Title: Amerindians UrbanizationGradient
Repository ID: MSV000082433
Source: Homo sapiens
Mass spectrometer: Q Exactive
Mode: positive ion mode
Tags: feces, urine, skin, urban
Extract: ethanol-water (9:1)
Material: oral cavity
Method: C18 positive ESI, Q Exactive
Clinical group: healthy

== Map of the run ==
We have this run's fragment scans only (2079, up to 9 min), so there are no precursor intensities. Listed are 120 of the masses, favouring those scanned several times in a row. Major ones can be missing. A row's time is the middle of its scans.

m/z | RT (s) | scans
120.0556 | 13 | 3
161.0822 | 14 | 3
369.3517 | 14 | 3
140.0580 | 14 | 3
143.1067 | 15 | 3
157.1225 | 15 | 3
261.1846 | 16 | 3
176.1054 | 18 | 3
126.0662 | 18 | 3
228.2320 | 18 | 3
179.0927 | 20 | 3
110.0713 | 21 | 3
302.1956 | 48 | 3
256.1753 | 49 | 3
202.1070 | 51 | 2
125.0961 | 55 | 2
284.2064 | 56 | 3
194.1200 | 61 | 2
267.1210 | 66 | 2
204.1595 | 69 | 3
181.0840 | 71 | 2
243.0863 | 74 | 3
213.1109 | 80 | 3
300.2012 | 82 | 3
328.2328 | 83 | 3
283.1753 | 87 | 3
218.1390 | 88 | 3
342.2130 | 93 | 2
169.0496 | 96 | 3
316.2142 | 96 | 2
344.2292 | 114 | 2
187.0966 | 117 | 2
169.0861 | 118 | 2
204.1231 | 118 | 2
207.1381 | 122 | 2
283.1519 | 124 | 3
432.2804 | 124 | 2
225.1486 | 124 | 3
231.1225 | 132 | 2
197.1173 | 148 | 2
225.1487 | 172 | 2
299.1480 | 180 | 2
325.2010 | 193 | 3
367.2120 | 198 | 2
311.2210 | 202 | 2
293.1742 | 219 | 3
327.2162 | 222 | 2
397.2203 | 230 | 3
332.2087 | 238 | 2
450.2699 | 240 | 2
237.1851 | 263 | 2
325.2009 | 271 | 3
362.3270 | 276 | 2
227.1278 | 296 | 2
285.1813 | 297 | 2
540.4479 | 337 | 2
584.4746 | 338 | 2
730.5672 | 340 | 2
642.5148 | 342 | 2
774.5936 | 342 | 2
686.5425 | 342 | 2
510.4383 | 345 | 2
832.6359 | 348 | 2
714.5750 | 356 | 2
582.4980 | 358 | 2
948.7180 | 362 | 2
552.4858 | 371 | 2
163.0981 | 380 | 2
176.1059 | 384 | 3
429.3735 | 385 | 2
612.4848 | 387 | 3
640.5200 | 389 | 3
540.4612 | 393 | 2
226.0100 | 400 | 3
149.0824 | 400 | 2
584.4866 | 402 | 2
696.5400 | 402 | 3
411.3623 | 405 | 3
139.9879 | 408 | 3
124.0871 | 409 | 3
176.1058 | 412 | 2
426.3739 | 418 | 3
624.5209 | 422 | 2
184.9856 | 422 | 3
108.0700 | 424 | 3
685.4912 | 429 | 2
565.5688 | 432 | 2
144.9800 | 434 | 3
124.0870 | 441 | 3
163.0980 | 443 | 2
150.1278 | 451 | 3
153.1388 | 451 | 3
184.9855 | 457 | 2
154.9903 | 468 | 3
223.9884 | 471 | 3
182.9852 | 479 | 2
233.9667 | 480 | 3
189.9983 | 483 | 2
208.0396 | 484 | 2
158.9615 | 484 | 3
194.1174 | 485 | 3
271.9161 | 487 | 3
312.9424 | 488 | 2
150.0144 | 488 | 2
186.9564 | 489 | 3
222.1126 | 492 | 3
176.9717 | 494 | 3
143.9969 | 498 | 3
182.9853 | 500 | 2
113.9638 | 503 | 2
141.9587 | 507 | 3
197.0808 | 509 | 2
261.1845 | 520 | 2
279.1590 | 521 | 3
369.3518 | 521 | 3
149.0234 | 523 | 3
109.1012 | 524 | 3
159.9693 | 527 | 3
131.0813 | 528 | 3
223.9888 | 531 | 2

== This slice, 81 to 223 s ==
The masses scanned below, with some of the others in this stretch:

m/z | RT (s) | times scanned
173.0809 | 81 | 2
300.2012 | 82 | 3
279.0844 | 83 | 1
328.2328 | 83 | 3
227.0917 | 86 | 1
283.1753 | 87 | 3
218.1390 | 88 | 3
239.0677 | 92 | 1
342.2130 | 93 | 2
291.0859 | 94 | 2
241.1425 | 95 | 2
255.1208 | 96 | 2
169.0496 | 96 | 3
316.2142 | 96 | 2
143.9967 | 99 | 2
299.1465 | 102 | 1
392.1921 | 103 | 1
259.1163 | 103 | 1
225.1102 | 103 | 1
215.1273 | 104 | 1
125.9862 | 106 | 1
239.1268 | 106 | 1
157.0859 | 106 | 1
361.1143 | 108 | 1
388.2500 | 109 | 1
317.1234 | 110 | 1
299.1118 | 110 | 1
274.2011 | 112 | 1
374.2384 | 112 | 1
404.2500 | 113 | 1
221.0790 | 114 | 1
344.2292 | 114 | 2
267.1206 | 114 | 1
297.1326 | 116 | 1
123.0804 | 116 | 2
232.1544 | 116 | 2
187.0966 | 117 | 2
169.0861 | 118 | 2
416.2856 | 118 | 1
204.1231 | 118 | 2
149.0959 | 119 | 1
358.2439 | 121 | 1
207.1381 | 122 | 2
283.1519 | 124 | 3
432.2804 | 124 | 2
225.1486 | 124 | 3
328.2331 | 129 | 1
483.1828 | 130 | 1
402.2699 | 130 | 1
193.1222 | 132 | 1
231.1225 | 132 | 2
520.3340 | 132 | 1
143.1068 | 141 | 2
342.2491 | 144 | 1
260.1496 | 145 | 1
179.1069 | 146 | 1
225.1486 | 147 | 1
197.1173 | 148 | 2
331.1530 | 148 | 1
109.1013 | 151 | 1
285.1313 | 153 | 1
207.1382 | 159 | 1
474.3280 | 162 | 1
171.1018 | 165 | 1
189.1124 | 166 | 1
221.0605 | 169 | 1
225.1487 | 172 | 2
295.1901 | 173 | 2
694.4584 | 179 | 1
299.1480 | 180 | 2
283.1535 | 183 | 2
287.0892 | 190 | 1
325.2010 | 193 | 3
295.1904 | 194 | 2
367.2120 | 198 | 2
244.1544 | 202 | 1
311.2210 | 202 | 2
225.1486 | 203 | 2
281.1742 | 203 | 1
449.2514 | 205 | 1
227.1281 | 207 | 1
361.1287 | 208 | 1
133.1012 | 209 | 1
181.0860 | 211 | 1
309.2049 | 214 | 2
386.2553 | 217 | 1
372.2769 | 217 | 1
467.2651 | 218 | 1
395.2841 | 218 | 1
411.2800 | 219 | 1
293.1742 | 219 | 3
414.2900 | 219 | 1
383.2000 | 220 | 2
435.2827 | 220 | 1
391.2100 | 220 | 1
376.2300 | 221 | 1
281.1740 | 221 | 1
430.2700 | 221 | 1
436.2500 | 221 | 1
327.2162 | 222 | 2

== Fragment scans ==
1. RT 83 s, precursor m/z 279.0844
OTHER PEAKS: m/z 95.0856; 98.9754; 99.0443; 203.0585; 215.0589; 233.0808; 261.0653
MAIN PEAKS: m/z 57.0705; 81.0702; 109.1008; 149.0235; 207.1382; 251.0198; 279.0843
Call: Best ion formula, uncertain: C12H16NaO6+. Estimated probability 0.59.
Fragment ions: 57.0705 C4H9+; 81.0702 C6H9+; 95.0856 C7H11+; 99.0443 C5H7O2+; 109.1008 C8H13+; 149.0235 C8H5O3+; 279.0843 C12H16NaO6+ (precursor)

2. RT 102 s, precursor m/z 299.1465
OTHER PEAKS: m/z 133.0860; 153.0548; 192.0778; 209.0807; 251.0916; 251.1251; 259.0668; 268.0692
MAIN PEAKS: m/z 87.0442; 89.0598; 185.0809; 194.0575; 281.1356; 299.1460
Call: Best ion formula, uncertain: C13H24NaO6+. Estimated probability 0.64.
Fragment ions: 87.0442 C4H7O2+; 89.0598 C4H9O2+; 133.0860 C6H13O3+; 153.0548 C8H9O3+; 185.0809 C9H13O4+; 251.1251 C12H20NaO4+; 281.1356 C13H22NaO5+; 299.1460 C13H24NaO6+ (precursor)

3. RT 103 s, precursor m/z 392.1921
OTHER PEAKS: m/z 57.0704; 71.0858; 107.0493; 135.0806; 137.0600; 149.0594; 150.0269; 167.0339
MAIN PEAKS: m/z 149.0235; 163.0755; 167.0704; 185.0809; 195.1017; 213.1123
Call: Tentatively Dihydrosyringin, COc1cc(CCCO)cc(OC)c1OC1OC(CO)C(O)C(O)C1O or a related isomer (C17H26O9, [M+NH4]+). Estimated probability 0.62. Class: Organooxygen compounds.
Fragment ions: 57.0704 C4H9+; 71.0858 C5H11+; 107.0493 C7H7O+; 135.0806 C9H11O+; 137.0600 C8H9O2+; 149.0235 C8H5O3+; 163.0755 C10H11O2+; 167.0339 C8H7O4+; 167.0704 C9H11O3+; 185.0809 C9H13O4+; 195.1017 C11H15O3+; 213.1123 C11H17O4+

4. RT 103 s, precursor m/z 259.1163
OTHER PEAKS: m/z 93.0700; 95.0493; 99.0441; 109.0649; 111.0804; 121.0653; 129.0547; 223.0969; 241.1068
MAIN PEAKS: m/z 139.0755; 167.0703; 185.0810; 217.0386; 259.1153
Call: Losses from the precursor: H2O to 241.1068. Small ions: 121.0653 C8H9O+, 93.0700 C7H9+.

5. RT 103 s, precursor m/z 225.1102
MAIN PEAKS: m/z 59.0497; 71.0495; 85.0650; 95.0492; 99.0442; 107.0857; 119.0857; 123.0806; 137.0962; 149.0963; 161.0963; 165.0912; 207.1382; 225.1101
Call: Best ion formula, uncertain: C10H18NaO4+. This scan alone may not settle the call. Estimated probability 0.87.
Fragment ions: 59.0497 C3H7O+; 71.0495 C4H7O+; 85.0650 C5H9O+; 95.0492 C6H7O+; 99.0442 C5H7O2+; 107.0857 C8H11+; 119.0857 C9H11+; 123.0806 C8H11O+; 137.0962 C9H13O+; 149.0963 C10H13O+; 165.0912 C10H13O2+; 225.1101 C10H18NaO4+ (precursor)

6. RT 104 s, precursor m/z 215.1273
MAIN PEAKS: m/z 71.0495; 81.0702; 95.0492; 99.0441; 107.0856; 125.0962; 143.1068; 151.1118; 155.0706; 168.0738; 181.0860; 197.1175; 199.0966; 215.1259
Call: Losses from the precursor: H2O to 197.1175, CH2O2 + H2O to 151.1118. Formula candidates: C11H19O4+, score 0.89. If C11H19O4+: fragments: 199.0966 C10H15O4+, 197.1175 C11H17O3+, 181.0860 C10H13O3+, 155.0706 C8H11O3+, 151.1118 C10H15O+, 143.1068 C8H15O2+, 107.0856 C8H11+, 99.0441 C5H7O2+, 95.0492 C6H7O+, 81.0702 C6H9+, 71.0495 C4H7O+. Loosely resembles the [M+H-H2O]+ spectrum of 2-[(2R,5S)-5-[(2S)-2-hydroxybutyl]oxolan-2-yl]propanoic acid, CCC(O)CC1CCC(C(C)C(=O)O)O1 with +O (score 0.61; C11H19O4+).

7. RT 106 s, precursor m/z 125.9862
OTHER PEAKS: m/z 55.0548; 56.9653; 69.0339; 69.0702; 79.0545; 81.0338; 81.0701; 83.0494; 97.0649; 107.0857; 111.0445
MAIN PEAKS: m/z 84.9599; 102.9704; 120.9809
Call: Likely calcium adduct ion: CaC3H4NO2+. Estimated probability 0.65.

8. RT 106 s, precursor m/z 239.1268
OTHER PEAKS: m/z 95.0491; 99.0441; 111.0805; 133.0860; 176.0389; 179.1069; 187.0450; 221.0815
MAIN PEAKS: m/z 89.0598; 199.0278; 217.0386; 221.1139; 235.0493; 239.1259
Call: Losses from the precursor: C2H4O2 to 179.1069. Small ions: 89.0598 C4H9O2+.

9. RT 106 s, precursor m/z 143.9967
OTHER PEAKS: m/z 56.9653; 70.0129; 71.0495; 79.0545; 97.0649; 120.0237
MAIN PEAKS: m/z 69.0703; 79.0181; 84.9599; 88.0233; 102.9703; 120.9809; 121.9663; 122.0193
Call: Small ions: 79.0181 C5H3O+.

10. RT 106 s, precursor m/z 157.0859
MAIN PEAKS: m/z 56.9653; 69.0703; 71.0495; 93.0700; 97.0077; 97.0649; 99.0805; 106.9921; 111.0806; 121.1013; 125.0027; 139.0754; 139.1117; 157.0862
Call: Likely formula C8H12O3 ([M+H]+, ion C8H13O3+). Estimated probability 0.91.
Fragment ions: 69.0703 C5H9+; 71.0495 C4H7O+; 93.0700 C7H9+; 97.0649 C6H9O+; 99.0805 C6H11O+; 111.0806 C7H11O+; 139.0754 C8H11O2+; 157.0862 C8H13O3+ (precursor)

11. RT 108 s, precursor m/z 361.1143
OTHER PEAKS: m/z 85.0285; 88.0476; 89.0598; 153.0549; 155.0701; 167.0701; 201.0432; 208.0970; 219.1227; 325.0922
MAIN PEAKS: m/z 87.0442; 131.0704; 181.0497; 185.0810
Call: Tentatively COc1cc(C(=O)OCC2OC(O)C(O)C(O)C2O)cc(OC)c1O or a related isomer (C15H20O10, [M+H]+). Estimated probability 0.52.
Fragment ions: 87.0442 C4H7O2+; 89.0598 C4H9O2+; 131.0704 C6H11O3+; 181.0497 C9H9O4+; 185.0810 C9H13O4+; 325.0922 C15H17O8+
Candidates for C15H20O10 [M+H]+, with the chance of each: COc1cc(C(=O)OCC2OC(O)C(O)C(O)C2O)cc(OC)c1O (0.32); other (0.68)

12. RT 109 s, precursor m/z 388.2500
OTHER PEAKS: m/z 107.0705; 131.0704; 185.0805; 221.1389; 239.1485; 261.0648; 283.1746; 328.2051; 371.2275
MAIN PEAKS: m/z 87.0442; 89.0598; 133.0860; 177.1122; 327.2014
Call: Small ions: 89.0598 C4H9O2+, 87.0442 C4H7O2+. Formula candidates: C20H38NO4S+, score 0.16.

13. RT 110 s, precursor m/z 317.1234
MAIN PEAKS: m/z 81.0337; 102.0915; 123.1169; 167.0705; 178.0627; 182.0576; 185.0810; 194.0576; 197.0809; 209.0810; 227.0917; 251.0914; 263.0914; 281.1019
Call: Likely formula C14H20O8 ([M+H]+, ion C14H21O8+). Estimated probability 0.95.
Fragment ions: 81.0337 C5H5O+; 123.1169 C9H15+; 167.0705 C9H11O3+; 178.0627 C10H10O3+•; 182.0576 C9H10O4+•; 185.0810 C9H13O4+; 194.0576 C10H10O4+•; 197.0809 C10H13O4+; 209.0810 C11H13O4+; 227.0917 C11H15O5+; 251.0914 C13H15O5+; 263.0914 C14H15O5+; 281.1019 C14H17O6+

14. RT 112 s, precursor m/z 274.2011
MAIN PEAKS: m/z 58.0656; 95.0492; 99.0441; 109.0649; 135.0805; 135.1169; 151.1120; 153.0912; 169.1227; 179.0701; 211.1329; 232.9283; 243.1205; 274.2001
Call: Best ion formula, uncertain: C14H28NO4+. This scan alone may not settle the call. Estimated probability 0.90.
Fragment ions: 95.0492 C6H7O+; 99.0441 C5H7O2+; 109.0649 C7H9O+; 135.0805 C9H11O+; 135.1169 C10H15+; 169.1227 C10H17O2+; 211.1329 C12H19O3+; 274.2001 C14H28NO4+ (precursor)

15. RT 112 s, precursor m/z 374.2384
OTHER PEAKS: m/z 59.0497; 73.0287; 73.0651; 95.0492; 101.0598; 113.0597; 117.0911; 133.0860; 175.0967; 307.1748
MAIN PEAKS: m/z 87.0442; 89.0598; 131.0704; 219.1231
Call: Best ion formula, uncertain: C15H36NO9+. Estimated probability 0.66.
Fragment ions: 73.0651 C4H9O+; 87.0442 C4H7O2+; 89.0598 C4H9O2+; 101.0598 C5H9O2+; 113.0597 C6H9O2+; 131.0704 C6H11O3+; 133.0860 C6H13O3+; 175.0967 C8H15O4+; 307.1748 C14H27O7+
Candidates for C15H32O9 [M+NH4]+, with the chance of each: COC(O)COCCOCCOCCOCCOCCOCCO (0.41); other (0.59)

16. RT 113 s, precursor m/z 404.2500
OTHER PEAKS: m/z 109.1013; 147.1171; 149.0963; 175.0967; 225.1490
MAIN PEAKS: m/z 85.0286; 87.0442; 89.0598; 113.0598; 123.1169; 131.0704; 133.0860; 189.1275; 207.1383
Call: Small ions: 147.1171 C11H15+, 123.1169 C9H15+, 109.1013 C8H13+, 89.0598 C4H9O2+, 87.0442 C4H7O2+, 85.0286 C4H5O2+.

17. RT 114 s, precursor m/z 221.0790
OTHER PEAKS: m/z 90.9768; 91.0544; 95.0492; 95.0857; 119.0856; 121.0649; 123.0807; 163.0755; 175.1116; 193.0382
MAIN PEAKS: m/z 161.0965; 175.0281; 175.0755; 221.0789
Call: The ion is C10H14NaO4+. This ion alone may not settle the call.

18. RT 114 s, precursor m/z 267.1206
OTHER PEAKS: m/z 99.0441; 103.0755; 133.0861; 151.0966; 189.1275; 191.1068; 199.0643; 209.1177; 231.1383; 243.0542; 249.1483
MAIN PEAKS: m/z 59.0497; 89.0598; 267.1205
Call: Best ion formula, uncertain: C12H20NaO5+. This scan alone may not settle the call. Estimated probability 0.79.
Fragment ions: 59.0497 C3H7O+; 89.0598 C4H9O2+; 99.0441 C5H7O2+; 103.0755 C5H11O2+; 133.0861 C6H13O3+; 151.0966 C6H15O4+; 191.1068 C12H15O2+; 209.1177 C12H17O3+; 267.1205 C12H20NaO5+ (precursor)

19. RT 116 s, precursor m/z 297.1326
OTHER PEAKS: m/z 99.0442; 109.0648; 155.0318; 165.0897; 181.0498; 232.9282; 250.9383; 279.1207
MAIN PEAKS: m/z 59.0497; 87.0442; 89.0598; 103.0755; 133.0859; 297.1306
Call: Likely formula C13H22O6 ([M+Na]+, ion C13H22NaO6+). This scan alone may not settle the call. Estimated probability 0.74.
Fragment ions: 59.0497 C3H7O+; 87.0442 C4H7O2+; 89.0598 C4H9O2+; 99.0442 C5H7O2+; 103.0755 C5H11O2+; 109.0648 C7H9O+; 133.0859 C6H13O3+; 155.0318 C5H8NaO4+; 165.0897 C8H14NaO2+; 279.1207 C13H20NaO5+; 297.1306 C13H22NaO6+ (precursor)

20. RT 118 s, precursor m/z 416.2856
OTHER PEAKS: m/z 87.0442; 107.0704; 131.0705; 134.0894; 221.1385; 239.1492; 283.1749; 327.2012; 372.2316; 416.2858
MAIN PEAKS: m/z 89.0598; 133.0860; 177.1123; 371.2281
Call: Likely formula C18H38O9 ([M+NH4]+, ion C18H42NO9+). Estimated probability 0.84. Class: Organooxygen compounds.
Fragment ions: 89.0598 C4H9O2+; 133.0860 C6H13O3+; 177.1123 C8H17O4+; 221.1385 C10H21O5+; 283.1749 C12H27O7+; 327.2012 C14H31O8+; 371.2281 C16H35O9+; 416.2858 C18H42NO9+ (precursor)
Candidates for C18H38O9 [M+NH4]+, with the chance of each: 3,6,9,12,15,18,21,24-octaoxahexacosan-1-ol, CCOCCOCCOCCOCCOCCOCCOCCOCCO (0.41); other (0.59)

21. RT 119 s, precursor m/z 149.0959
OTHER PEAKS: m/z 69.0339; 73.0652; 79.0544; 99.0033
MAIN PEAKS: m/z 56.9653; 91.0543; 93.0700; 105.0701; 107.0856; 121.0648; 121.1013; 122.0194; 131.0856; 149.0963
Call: The ion is C10H13O+. Estimated probability 1.00.
Fragment ions: 69.0339 C4H5O+; 73.0652 C4H9O+; 79.0544 C6H7+; 91.0543 C7H7+; 93.0700 C7H9+; 105.0701 C8H9+; 107.0856 C8H11+; 121.0648 C8H9O+; 131.0856 C10H11+; 149.0963 C10H13O+ (precursor)

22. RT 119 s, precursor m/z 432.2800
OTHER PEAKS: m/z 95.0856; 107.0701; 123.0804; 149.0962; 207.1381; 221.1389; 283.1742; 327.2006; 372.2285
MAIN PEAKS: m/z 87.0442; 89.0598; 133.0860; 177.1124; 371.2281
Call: Tentatively Nonaethylene glycol, OCCOCCOCCOCCOCCOCCOCCOCCOCCO (C18H38O10, [M+NH4]+). This ion alone may not settle the call. Estimated probability 0.56.
Fragment ions: 87.0442 C4H7O2+; 89.0598 C4H9O2+; 133.0860 C6H13O3+; 177.1124 C8H17O4+; 207.1381 C13H19O2+; 283.1742 C12H27O7+; 371.2281 C16H35O9+

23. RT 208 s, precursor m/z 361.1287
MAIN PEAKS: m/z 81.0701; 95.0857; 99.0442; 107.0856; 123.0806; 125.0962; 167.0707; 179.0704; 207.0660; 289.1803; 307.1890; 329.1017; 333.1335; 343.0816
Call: Best ion formula, uncertain: C19H21O7+. Estimated probability 0.57.
Fragment ions: 81.0701 C6H9+; 95.0857 C7H11+; 99.0442 C5H7O2+; 107.0856 C8H11+; 123.0806 C8H11O+; 167.0707 C9H11O3+; 179.0704 C10H11O3+; 207.0660 C11H11O4+; 329.1017 C18H17O6+; 333.1335 C18H21O6+

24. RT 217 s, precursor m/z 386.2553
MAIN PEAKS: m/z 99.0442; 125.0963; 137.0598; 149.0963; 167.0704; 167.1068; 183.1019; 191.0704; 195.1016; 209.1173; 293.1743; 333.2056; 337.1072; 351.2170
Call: Likely formula C20H32O6 ([M+NH4]+, ion C20H36NO6+). This scan alone may not settle the call. Estimated probability 0.86.
Fragment ions: 99.0442 C5H7O2+; 137.0598 C8H9O2+; 149.0963 C10H13O+; 167.0704 C9H11O3+; 167.1068 C10H15O2+; 183.1019 C10H15O3+; 191.0704 C11H11O3+; 195.1016 C11H15O3+; 209.1173 C12H17O3+; 293.1743 C17H25O4+; 333.2056 C20H29O4+; 351.2170 C20H31O5+

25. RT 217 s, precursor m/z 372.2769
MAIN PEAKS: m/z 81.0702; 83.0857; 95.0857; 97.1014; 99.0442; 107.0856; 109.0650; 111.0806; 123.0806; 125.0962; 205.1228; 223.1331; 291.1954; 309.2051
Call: Best ion formula, uncertain: C20H38NO5+. This scan alone may not settle the call. Estimated probability 0.66.
Fragment ions: 81.0702 C6H9+; 83.0857 C6H11+; 95.0857 C7H11+; 97.1014 C7H13+; 99.0442 C5H7O2+; 107.0856 C8H11+; 109.0650 C7H9O+; 111.0806 C7H11O+; 123.0806 C8H11O+; 291.1954 C18H27O3+; 309.2051 C18H29O4+

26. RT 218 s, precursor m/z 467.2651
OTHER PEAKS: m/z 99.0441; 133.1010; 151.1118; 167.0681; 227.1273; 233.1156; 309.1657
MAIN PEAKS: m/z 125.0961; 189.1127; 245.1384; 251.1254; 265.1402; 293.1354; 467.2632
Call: Small ions: 133.1010 C10H13+. Formula candidates: C26H35N4O4+, score 0.22.

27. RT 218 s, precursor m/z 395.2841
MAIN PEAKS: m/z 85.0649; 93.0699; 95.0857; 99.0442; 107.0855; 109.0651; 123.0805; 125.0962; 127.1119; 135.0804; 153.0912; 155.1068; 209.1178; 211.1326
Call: Small ions: 107.0855 C8H11+, 95.0857 C7H11+, 93.0699 C7H9+.

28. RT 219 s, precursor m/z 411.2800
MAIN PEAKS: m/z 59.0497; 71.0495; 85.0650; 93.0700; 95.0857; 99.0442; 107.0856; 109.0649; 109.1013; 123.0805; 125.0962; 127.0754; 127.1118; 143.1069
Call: Small ions: 109.1013 C8H13+, 107.0856 C8H11+, 95.0857 C7H11+, 93.0700 C7H9+, 71.0495 C4H7O+, 59.0497 C3H7O+.

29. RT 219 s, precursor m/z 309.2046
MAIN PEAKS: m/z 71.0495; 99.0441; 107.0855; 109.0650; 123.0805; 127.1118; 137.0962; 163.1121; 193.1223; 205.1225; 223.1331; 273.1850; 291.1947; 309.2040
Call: Losses from the precursor: H2O to 291.1947, 2 H2O to 273.1850. Formula candidates: C18H29O4+, score 0.88. If C18H29O4+: assigned product ions: 291.1947 C18H27O3+, 273.1850 C18H25O2+, 223.1331 C13H19O3+, 205.1225 C13H17O2+, 193.1223 C12H17O2+, 163.1121 C11H15O+, 137.0962 C9H13O+, 127.1118 C8H15O+, 123.0805 C8H11O+, 109.0650 C7H9O+, 107.0855 C8H11+, 99.0441 C5H7O2+, 71.0495 C4H7O+.

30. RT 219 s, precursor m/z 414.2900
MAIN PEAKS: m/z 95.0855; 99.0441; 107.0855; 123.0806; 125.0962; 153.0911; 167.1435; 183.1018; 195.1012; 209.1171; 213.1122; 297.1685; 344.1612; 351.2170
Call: Small ions: 107.0855 C8H11+, 95.0855 C7H11+.

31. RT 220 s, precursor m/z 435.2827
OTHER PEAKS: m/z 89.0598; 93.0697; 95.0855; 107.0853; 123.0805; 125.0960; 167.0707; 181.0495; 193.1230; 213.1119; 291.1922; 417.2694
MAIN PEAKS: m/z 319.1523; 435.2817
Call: Small ions: 107.0853 C8H11+, 95.0855 C7H11+, 93.0697 C7H9+, 89.0598 C4H9O2+. Formula candidates: C24H39N2O5+, score 0.25.

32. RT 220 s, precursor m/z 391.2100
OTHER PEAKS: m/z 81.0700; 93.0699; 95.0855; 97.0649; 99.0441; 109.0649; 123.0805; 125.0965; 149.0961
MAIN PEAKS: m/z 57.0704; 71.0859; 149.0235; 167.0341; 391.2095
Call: Appears at about the same time as scan 24, and the two masses fit one molecule, C20H32O6, as [M+NH4]+ there and [M+Na]+ here. That would make the ion C20H32NaO6+.
Fragment ions: 57.0704 C4H9+; 71.0859 C5H11+; 81.0700 C6H9+; 95.0855 C7H11+; 99.0441 C5H7O2+; 109.0649 C7H9O+; 123.0805 C8H11O+; 149.0235 C8H5O3+; 149.0961 C10H13O+; 167.0341 C8H7O4+; 391.2095 C20H32NaO6+ (precursor)

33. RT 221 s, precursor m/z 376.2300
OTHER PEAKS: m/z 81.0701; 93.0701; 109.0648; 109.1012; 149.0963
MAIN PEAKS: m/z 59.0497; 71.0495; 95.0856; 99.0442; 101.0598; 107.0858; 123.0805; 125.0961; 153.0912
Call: Formula candidates: C16H35NNaO7+, score 0.75; C22H34NO2S+, score 0.17. Top candidate: [M+Na]+ of C16H35NO7. If C16H35NNaO7+: fragments: 153.0912 C9H13O2+, 149.0963 C10H13O+, 123.0805 C8H11O+, 109.1012 C8H13+, 109.0648 C7H9O+, 107.0858 C8H11+, 101.0598 C5H9O2+, 99.0442 C5H7O2+, 95.0856 C7H11+, 93.0701 C7H9+, 81.0701 C6H9+, 71.0495 C4H7O+, 59.0497 C3H7O+.

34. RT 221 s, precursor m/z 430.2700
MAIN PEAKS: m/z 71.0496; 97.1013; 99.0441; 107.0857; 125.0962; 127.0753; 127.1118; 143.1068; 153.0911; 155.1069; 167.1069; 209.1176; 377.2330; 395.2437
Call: Best ion formula, uncertain: C24H36N3O4+. This scan alone may not settle the call. Estimated probability 0.76.
Fragment ions: 71.0496 C4H7O+; 97.1013 C7H13+; 99.0441 C5H7O2+; 107.0857 C8H11+; 127.0753 C7H11O2+; 127.1118 C8H15O+; 143.1068 C8H15O2+; 153.0911 C9H13O2+; 155.1069 C9H15O2+; 167.1069 C10H15O2+; 209.1176 C12H17O3+; 377.2330 C20H31N3O4+•

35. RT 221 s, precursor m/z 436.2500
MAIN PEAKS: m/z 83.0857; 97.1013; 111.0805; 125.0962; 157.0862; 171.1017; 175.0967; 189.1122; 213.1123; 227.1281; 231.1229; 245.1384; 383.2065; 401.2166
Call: Small ions: 97.1013 C7H13+, 83.0857 C6H11+.

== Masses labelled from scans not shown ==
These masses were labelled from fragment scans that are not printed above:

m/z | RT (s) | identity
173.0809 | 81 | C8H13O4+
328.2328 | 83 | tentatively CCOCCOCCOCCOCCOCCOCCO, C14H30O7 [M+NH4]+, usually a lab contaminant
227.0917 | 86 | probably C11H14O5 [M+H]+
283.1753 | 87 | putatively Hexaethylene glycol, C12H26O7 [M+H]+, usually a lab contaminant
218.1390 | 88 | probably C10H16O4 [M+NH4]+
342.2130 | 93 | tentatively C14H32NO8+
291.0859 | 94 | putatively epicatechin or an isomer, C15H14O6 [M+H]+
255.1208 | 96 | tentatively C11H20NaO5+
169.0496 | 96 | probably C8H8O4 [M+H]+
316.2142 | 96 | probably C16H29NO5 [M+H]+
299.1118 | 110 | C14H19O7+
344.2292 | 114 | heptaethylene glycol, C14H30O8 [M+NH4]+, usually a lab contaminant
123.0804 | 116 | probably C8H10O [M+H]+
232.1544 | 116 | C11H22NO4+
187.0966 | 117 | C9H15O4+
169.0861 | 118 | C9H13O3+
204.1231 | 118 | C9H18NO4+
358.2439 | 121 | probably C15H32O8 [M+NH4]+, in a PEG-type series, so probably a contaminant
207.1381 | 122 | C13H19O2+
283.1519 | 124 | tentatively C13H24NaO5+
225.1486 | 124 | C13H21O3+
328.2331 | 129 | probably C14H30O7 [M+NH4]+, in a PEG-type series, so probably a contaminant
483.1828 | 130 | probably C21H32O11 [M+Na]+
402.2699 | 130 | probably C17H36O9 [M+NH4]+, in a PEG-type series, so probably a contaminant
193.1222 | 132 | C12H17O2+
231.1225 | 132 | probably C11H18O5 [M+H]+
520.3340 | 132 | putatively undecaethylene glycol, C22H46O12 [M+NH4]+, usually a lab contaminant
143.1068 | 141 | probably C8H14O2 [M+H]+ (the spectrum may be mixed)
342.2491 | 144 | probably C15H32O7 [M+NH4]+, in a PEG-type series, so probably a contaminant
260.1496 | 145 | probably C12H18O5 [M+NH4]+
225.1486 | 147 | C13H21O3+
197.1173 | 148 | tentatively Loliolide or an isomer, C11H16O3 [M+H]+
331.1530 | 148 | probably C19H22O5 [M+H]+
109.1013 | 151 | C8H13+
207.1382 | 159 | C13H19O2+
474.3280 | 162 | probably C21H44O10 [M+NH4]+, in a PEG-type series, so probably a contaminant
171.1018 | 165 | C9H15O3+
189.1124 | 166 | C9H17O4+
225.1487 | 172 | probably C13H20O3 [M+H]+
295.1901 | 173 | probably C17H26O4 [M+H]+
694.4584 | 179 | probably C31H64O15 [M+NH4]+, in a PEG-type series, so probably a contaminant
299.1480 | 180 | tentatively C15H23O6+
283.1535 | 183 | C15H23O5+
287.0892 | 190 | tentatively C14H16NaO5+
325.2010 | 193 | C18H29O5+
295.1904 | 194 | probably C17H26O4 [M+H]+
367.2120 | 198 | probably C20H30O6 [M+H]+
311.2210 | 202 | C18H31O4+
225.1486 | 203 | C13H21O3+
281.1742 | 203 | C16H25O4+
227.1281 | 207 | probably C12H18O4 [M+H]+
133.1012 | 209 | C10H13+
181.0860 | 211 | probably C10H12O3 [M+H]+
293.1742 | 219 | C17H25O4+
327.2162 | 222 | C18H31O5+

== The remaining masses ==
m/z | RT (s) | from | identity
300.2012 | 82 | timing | probably [M+NH4]+ of the molecule that gives 283.1753 (putatively Hexaethylene glycol), usually a lab contaminant
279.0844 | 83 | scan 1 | tentatively C12H16NaO6+
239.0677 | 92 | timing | probably [M+K]+ of the molecule that gives 218.1390 (C10H16O4)
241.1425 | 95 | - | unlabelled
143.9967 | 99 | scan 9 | unlabelled
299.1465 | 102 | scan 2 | tentatively C13H24NaO6+
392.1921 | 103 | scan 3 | tentatively Dihydrosyringin or an isomer, C17H26O9 [M+NH4]+
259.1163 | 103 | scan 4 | unlabelled
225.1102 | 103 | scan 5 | tentatively C10H18NaO4+
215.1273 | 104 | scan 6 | unlabelled
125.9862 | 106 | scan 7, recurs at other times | probably a calcium adduct ion (perhaps background, or a peak's tail)
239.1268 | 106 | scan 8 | unlabelled
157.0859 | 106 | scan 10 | probably C8H12O3 [M+H]+
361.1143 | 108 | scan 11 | tentatively COc1cc(C(=O)OCC2OC(O)C(O)C(O)C2O)cc(OC)c1O or an isomer, C15H20O10 [M+H]+
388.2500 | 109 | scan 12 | unlabelled
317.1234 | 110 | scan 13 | probably C14H20O8 [M+H]+
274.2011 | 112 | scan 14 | tentatively C14H28NO4+
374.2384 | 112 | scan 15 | tentatively C15H36NO9+, in a PEG-type series, so probably a contaminant
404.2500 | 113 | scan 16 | unlabelled
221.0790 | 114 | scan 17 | probably C10H14NaO4+
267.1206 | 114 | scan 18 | tentatively C12H20NaO5+
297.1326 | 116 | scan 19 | probably C13H22O6 [M+Na]+
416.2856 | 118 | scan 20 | probably C18H38O9 [M+NH4]+, in a PEG-type series, so probably a contaminant
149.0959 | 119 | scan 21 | C10H13O+
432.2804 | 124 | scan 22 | tentatively Nonaethylene glycol, C18H38O10 [M+NH4]+, usually a lab contaminant
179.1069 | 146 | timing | probably [M+H-H2O]+ of the molecule that gives 197.1173 (tentatively Loliolide or an isomer)
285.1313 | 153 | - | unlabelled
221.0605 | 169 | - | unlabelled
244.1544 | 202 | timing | probably [M+NH4]+ of the molecule that gives 227.1281 (C12H18O4)
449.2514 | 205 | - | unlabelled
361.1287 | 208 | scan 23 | tentatively C19H21O7+
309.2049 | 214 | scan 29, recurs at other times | unlabelled (perhaps background, or a peak's tail)
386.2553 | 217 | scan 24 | probably C20H32O6 [M+NH4]+
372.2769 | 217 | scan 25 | tentatively C20H38NO5+
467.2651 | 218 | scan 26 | unlabelled
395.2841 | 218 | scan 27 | unlabelled
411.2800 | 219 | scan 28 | unlabelled
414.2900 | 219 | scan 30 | unlabelled
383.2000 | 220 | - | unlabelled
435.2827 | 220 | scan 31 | unlabelled
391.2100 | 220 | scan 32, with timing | probably [M+Na]+ of the molecule that gives 386.2553 (C20H32O6)
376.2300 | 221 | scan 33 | unlabelled
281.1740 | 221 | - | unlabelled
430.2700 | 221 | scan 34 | tentatively C24H36N3O4+
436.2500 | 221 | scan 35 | unlabelled

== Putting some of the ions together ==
- At 87 s, 2 masses probably come from one molecule, putatively Hexaethylene glycol (C12H26O7), usually a lab contaminant: 283.1753 [M+H]+ and 300.2012 [M+NH4]+.
- At 88 s, 2 masses probably come from one molecule, C10H16O4: 218.1390 [M+NH4]+ and 239.0677 [M+K]+.
- At 148 s, 2 masses probably come from one molecule, tentatively Loliolide or an isomer (C11H16O3): 197.1173 [M+H]+ and 179.1069 [M+H-H2O]+.
- At 207 s, 2 masses probably come from one molecule, C12H18O4: 227.1281 [M+H]+ and 244.1544 [M+NH4]+.
- At 217 s, 2 masses probably come from one molecule, C20H32O6: 386.2553 [M+NH4]+ and 391.2100 [M+Na]+.